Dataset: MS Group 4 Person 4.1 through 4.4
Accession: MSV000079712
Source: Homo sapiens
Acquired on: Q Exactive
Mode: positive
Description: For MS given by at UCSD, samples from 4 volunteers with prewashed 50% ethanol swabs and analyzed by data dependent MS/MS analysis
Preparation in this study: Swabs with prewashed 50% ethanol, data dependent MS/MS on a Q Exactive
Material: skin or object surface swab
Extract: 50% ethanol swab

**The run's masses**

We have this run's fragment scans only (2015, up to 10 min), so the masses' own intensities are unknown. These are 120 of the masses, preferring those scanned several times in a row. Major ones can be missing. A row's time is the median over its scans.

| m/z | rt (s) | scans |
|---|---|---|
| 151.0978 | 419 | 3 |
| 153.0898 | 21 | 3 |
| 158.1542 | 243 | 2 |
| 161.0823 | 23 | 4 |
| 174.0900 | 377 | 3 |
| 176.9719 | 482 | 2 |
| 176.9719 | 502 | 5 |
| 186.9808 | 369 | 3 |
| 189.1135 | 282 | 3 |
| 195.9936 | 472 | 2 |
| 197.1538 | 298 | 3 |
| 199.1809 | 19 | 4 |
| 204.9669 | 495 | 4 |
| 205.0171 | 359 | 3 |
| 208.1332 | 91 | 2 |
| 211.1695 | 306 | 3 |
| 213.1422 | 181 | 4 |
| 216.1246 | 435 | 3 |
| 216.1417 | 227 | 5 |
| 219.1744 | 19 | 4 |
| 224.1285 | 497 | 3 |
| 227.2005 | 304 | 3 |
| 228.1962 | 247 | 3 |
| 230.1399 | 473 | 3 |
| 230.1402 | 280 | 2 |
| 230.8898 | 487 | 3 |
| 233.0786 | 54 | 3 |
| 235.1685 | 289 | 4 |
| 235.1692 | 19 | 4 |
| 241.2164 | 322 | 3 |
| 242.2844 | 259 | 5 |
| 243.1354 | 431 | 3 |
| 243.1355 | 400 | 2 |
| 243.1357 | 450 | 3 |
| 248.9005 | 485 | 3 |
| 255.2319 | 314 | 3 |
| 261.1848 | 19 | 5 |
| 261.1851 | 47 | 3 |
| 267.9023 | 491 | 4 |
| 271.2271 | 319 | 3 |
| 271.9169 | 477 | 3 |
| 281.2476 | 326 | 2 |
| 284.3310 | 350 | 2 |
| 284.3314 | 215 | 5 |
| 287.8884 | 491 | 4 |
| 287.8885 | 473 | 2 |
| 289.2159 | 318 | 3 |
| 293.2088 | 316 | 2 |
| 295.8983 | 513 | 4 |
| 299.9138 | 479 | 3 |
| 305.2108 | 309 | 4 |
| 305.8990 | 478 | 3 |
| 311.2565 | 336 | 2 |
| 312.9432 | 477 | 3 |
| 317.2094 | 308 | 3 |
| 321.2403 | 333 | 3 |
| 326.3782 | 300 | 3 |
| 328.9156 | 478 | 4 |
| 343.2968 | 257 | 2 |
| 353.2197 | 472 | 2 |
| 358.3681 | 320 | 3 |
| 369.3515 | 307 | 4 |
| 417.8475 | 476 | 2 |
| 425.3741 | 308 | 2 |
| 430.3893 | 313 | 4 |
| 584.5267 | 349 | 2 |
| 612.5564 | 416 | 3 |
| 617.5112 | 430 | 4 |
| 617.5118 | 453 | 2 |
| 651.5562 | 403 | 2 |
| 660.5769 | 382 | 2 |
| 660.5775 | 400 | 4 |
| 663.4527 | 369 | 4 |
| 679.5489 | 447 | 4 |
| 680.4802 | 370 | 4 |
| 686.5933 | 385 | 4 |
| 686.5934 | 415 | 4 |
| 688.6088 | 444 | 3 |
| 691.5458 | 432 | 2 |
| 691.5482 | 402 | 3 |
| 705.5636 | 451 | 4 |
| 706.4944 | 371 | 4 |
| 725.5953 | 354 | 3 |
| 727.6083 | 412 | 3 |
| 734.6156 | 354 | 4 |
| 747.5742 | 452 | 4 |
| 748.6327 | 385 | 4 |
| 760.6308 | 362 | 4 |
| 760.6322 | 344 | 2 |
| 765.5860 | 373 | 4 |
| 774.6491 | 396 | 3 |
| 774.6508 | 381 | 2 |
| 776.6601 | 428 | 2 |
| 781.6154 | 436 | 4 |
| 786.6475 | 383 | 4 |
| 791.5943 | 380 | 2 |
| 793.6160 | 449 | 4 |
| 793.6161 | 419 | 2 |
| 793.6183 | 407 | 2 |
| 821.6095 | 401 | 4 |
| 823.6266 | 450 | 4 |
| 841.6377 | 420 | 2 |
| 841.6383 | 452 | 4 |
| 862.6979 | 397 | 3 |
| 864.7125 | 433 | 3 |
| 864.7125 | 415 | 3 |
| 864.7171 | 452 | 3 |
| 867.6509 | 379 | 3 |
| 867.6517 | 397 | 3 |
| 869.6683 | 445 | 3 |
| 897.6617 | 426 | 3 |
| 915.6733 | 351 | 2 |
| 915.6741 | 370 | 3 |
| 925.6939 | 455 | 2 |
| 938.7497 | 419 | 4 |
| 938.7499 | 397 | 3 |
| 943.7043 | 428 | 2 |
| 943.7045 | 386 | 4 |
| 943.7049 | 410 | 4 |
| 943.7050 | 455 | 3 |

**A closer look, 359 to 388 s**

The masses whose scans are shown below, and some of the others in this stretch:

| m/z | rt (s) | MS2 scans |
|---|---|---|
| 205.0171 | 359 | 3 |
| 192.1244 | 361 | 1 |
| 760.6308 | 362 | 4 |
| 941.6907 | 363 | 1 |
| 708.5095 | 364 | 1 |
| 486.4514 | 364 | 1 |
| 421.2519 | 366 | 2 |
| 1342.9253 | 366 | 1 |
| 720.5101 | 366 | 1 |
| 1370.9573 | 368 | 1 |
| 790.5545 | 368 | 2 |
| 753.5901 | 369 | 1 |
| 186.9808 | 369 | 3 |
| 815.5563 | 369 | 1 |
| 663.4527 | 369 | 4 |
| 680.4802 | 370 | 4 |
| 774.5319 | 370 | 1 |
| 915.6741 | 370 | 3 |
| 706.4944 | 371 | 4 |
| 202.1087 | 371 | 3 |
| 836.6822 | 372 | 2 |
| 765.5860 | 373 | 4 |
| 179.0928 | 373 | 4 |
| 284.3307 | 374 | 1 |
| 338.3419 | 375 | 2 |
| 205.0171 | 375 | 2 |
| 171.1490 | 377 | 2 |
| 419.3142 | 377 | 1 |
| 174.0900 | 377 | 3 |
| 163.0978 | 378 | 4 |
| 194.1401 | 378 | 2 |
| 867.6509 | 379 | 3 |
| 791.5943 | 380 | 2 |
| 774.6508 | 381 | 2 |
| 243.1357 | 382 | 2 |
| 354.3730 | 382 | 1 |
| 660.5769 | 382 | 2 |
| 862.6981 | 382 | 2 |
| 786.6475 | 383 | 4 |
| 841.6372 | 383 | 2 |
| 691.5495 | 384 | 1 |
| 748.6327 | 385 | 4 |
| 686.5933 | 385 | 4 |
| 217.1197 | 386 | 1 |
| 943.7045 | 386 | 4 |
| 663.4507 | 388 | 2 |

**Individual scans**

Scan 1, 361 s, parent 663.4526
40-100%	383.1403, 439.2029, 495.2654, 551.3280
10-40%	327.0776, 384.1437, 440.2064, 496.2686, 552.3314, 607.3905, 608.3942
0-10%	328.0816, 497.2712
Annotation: The ion is C42H64O4P+. A better scan would help confirm this.

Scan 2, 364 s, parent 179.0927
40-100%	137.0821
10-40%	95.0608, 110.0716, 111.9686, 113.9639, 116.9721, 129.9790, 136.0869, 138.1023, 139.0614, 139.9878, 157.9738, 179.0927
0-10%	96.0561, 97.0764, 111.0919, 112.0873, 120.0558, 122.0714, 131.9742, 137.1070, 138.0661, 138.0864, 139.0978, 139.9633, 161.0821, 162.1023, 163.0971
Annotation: C8H11N4O+; most likely C8H10N4O as [M+H]+. No structure assigned. Confidence 0.82.
Annotated peaks: 95.0608 C5H7N2+ | 96.0561 C4H6N3+ | 97.0764 C5H9N2+ | 110.0716 C5H8N3+ | 111.0919 C6H11N2+ | 112.0873 C5H10N3+ | 120.0558 C6H6N3+ | 122.0714 C6H8N3+ | 136.0869 C7H10N3+ | 137.0821 C6H9N4+ | 138.0661 C6H8N3O+ | 139.0614 C5H7N4O+ | 161.0821 C8H9N4+ | 179.0927 precursor

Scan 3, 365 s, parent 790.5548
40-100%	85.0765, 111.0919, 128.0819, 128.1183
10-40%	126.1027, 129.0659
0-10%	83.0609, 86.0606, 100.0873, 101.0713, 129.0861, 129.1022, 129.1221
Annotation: Small ions: 129.0659 C5H9N2O2+, 128.1183 C6H14N3+, 128.0819 C5H10N3O+, 126.1027 C6H12N3+, 111.0919 C6H11N2+, 85.0765 C4H9N2+, 83.0609 C4H7N2+.

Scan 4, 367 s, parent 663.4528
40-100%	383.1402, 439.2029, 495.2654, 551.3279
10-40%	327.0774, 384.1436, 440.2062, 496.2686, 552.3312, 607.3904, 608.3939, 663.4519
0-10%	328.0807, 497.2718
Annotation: The ion is C42H64O4P+. A better scan would help confirm this.

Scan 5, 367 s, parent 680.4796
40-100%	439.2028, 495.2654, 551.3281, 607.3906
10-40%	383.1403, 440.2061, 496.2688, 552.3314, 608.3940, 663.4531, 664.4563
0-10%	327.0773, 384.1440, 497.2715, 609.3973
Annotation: Ion formula probably C42H67NO4P+. A better scan would help confirm this.

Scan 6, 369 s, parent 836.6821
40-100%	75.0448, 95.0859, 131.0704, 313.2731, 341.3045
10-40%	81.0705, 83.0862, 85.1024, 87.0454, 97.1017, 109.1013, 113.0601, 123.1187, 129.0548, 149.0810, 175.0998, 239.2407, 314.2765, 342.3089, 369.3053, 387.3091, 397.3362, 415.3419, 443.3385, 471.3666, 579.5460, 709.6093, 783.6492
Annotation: Small ions: 129.0548 C6H9O3+, 113.0601 C6H9O2+, 109.1013 C8H13+, 97.1017 C7H13+, 95.0859 C7H11+, 83.0862 C6H11+, 81.0705 C6H9+, 75.0448 C3H7O2+.

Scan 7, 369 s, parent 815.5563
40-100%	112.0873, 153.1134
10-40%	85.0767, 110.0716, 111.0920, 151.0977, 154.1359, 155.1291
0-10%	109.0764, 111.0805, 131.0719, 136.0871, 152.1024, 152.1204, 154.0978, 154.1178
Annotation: Small ions: 154.0978 C7H12N3O+, 136.0871 C7H10N3+, 112.0873 C5H10N3+, 111.0920 C6H11N2+, 110.0716 C5H8N3+, 109.0764 C6H9N2+, 85.0767 C4H9N2+. Commonly read as 110.0716 (histidine immonium), though other structures fit.

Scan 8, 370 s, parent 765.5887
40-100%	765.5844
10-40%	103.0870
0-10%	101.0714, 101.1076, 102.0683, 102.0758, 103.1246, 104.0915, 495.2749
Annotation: Small ions: 103.0870 C4H11N2O+, 101.1076 C5H13N2+, 101.0714 C4H9N2O+.

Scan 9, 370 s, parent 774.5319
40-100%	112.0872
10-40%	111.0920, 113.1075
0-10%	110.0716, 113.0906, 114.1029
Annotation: Small ions: 114.1029 C5H12N3+, 113.1075 C6H13N2+, 112.0872 C5H10N3+, 111.0920 C6H11N2+, 110.0716 C5H8N3+.

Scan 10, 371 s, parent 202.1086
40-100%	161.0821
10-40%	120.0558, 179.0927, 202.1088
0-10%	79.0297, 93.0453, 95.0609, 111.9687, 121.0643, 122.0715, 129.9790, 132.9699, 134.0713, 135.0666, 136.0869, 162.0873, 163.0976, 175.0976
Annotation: The ion is C10H12N5+. Confidence 0.99.
Annotated peaks: 79.0297 C4H3N2+ | 93.0453 C5H5N2+ | 120.0558 C6H6N3+ | 122.0715 C6H8N3+ | 134.0713 C7H8N3+ | 136.0869 C7H10N3+ | 161.0821 C8H9N4+ | 163.0976 C8H11N4+ | 202.1088 precursor

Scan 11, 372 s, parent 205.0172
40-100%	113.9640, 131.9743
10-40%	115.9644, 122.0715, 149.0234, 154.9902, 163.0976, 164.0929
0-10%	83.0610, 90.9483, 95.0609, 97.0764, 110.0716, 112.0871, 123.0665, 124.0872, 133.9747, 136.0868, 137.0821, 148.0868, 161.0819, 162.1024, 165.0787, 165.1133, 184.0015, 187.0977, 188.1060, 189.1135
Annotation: Likely iron adduct ion: FeC7H9N4+. Confidence 0.77.

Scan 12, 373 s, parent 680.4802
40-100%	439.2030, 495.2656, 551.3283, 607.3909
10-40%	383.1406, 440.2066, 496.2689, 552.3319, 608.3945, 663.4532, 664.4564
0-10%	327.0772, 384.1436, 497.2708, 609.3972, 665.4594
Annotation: The ion is C42H67NO4P+.

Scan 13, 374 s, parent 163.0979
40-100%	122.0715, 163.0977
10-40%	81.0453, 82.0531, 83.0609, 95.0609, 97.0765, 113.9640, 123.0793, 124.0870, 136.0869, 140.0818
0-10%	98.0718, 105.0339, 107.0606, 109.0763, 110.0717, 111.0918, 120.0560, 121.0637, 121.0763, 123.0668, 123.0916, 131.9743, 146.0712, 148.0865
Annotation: The ion is C8H11N4+. Confidence 1.00.
Annotated peaks: 81.0453 C4H5N2+ | 83.0609 C4H7N2+ | 95.0609 C5H7N2+ | 97.0765 C5H9N2+ | 98.0718 C4H8N3+ | 107.0606 C6H7N2+ | 109.0763 C6H9N2+ | 110.0717 C5H8N3+ | 120.0560 C6H6N3+ | 121.0763 C7H9N2+ | 122.0715 C6H8N3+ | 123.0668 C5H7N4+ | 123.0793 C6H9N3+• | 123.0916 C7H11N2+ | 124.0870 C6H10N3+ | 136.0869 C7H10N3+ | 146.0712 C8H8N3+ | 163.0977 precursor

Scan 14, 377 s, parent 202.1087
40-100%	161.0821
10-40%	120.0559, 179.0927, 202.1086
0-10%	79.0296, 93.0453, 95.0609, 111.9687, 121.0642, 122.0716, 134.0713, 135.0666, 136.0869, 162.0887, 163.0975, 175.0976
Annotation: The ion is C10H12N5+. Confidence 0.99.
Annotated peaks: 93.0453 C5H5N2+ | 120.0559 C6H6N3+ | 122.0716 C6H8N3+ | 134.0713 C7H8N3+ | 161.0821 C8H9N4+ | 163.0975 C8H11N4+ | 202.1086 precursor

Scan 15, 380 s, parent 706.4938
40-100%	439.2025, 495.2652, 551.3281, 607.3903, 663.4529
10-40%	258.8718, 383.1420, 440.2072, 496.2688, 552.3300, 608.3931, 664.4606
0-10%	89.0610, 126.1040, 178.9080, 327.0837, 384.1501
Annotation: Candidate ion formulas, none certain: C46H64N3O3+ 0.20.

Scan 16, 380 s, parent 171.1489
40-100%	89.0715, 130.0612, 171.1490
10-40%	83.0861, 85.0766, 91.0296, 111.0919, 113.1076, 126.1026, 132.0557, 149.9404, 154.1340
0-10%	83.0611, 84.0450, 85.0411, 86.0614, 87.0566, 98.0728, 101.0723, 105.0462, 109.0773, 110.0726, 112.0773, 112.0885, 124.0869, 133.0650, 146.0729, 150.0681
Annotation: Small ions: 126.1026 C6H12N3+, 113.1076 C6H13N2+, 111.0919 C6H11N2+, 89.0715 C3H9N2O+, 85.0766 C4H9N2+, 84.0450 C4H6NO+, 83.0861 C6H11+, 83.0611 C4H7N2+.

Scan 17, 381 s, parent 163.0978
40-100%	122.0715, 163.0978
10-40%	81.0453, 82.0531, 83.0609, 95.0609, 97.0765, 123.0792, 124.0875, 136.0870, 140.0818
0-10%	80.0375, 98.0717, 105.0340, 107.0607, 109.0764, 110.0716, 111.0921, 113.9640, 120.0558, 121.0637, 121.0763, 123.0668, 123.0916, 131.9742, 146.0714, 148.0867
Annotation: The ion is C8H11N4+. Confidence 1.00.
Annotated peaks: 81.0453 C4H5N2+ | 83.0609 C4H7N2+ | 95.0609 C5H7N2+ | 97.0765 C5H9N2+ | 98.0717 C4H8N3+ | 107.0607 C6H7N2+ | 109.0764 C6H9N2+ | 120.0558 C6H6N3+ | 121.0763 C7H9N2+ | 122.0715 C6H8N3+ | 123.0668 C5H7N4+ | 123.0792 C6H9N3+• | 123.0916 C7H11N2+ | 124.0875 C6H10N3+ | 136.0870 C7H10N3+ | 146.0714 C8H8N3+ | 163.0978 precursor

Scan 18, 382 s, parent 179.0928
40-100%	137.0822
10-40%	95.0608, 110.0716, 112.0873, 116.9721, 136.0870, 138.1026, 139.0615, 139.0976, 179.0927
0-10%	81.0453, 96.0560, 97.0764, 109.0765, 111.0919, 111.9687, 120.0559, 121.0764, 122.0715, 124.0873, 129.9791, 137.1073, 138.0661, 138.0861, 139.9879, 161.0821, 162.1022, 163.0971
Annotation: C8H11N4O+; most likely C8H10N4O as [M+H]+. No structure assigned. Confidence 0.83.
Annotated peaks: 81.0453 C4H5N2+ | 95.0608 C5H7N2+ | 96.0560 C4H6N3+ | 97.0764 C5H9N2+ | 109.0765 C6H9N2+ | 110.0716 C5H8N3+ | 111.0919 C6H11N2+ | 112.0873 C5H10N3+ | 120.0559 C6H6N3+ | 121.0764 C7H9N2+ | 122.0715 C6H8N3+ | 136.0870 C7H10N3+ | 137.0822 C6H9N4+ | 138.0661 C6H8N3O+ | 139.0615 C5H7N4O+ | 161.0821 C8H9N4+ | 179.0927 precursor

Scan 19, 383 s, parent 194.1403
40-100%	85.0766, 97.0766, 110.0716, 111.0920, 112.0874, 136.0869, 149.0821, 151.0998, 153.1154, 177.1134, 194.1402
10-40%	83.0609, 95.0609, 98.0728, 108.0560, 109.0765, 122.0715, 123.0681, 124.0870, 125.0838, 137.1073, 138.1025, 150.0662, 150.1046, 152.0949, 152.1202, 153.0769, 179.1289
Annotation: The ion is C9H16N5+. Confidence 0.99.
Annotated peaks: 83.0609 C4H7N2+ | 85.0766 C4H9N2+ | 95.0609 C5H7N2+ | 97.0766 C5H9N2+ | 108.0560 C5H6N3+ | 109.0765 C6H9N2+ | 110.0716 C5H8N3+ | 111.0920 C6H11N2+ | 112.0874 C5H10N3+ | 122.0715 C6H8N3+ | 124.0870 C6H10N3+ | 136.0869 C7H10N3+ | 137.1073 C8H13N2+ | 138.1025 C7H12N3+ | 149.0821 C7H9N4+ | 194.1402 precursor

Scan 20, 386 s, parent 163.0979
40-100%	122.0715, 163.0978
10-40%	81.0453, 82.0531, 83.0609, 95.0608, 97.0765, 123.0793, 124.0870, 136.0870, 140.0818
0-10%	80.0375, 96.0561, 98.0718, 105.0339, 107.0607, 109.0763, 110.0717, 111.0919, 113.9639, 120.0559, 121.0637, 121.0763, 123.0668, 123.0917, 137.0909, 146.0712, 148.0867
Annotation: The ion is C8H11N4+. Confidence 1.00.
Annotated peaks: 81.0453 C4H5N2+ | 83.0609 C4H7N2+ | 95.0608 C5H7N2+ | 97.0765 C5H9N2+ | 98.0718 C4H8N3+ | 107.0607 C6H7N2+ | 120.0559 C6H6N3+ | 121.0763 C7H9N2+ | 122.0715 C6H8N3+ | 123.0668 C5H7N4+ | 123.0793 C6H9N3+• | 123.0917 C7H11N2+ | 124.0870 C6H10N3+ | 136.0870 C7H10N3+ | 146.0712 C8H8N3+ | 163.0978 precursor

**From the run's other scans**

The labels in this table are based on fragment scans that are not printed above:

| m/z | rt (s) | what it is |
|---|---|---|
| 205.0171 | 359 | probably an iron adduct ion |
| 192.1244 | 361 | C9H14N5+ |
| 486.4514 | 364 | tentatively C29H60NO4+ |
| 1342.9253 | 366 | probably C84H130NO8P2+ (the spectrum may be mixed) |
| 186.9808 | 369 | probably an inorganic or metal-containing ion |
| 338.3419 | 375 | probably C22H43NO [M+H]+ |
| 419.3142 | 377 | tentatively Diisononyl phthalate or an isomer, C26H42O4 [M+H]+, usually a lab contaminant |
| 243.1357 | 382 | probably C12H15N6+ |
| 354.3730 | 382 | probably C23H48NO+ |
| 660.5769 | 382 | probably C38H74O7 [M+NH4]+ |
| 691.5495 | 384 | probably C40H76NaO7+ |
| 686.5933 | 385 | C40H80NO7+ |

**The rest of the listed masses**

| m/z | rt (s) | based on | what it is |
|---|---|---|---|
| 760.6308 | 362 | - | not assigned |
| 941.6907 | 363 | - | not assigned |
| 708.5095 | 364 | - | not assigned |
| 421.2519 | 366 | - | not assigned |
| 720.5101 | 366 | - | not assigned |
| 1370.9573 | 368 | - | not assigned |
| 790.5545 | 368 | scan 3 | not assigned |
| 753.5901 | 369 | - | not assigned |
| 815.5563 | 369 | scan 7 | not assigned |
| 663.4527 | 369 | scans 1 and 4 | probably C42H64O4P+ |
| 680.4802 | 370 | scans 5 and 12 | tentatively C42H67NO4P+ |
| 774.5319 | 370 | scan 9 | not assigned |
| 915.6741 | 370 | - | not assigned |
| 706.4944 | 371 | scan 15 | not assigned |
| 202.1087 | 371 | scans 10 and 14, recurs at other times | C10H12N5+ (perhaps background, or a peak's tail) |
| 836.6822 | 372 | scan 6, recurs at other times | not assigned (perhaps background, or a peak's tail) |
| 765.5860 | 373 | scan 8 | not assigned |
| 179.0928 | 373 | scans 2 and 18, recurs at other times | probably C8H10N4O [M+H]+ (perhaps background, or a peak's tail) |
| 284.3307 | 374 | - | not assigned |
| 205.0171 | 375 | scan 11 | probably an iron adduct ion |
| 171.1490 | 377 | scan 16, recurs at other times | not assigned (perhaps background, or a peak's tail) |
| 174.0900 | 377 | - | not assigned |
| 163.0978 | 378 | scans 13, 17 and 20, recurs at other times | C8H11N4+ (perhaps background, or a peak's tail) |
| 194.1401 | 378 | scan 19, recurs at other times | C9H16N5+ (perhaps background, or a peak's tail) |
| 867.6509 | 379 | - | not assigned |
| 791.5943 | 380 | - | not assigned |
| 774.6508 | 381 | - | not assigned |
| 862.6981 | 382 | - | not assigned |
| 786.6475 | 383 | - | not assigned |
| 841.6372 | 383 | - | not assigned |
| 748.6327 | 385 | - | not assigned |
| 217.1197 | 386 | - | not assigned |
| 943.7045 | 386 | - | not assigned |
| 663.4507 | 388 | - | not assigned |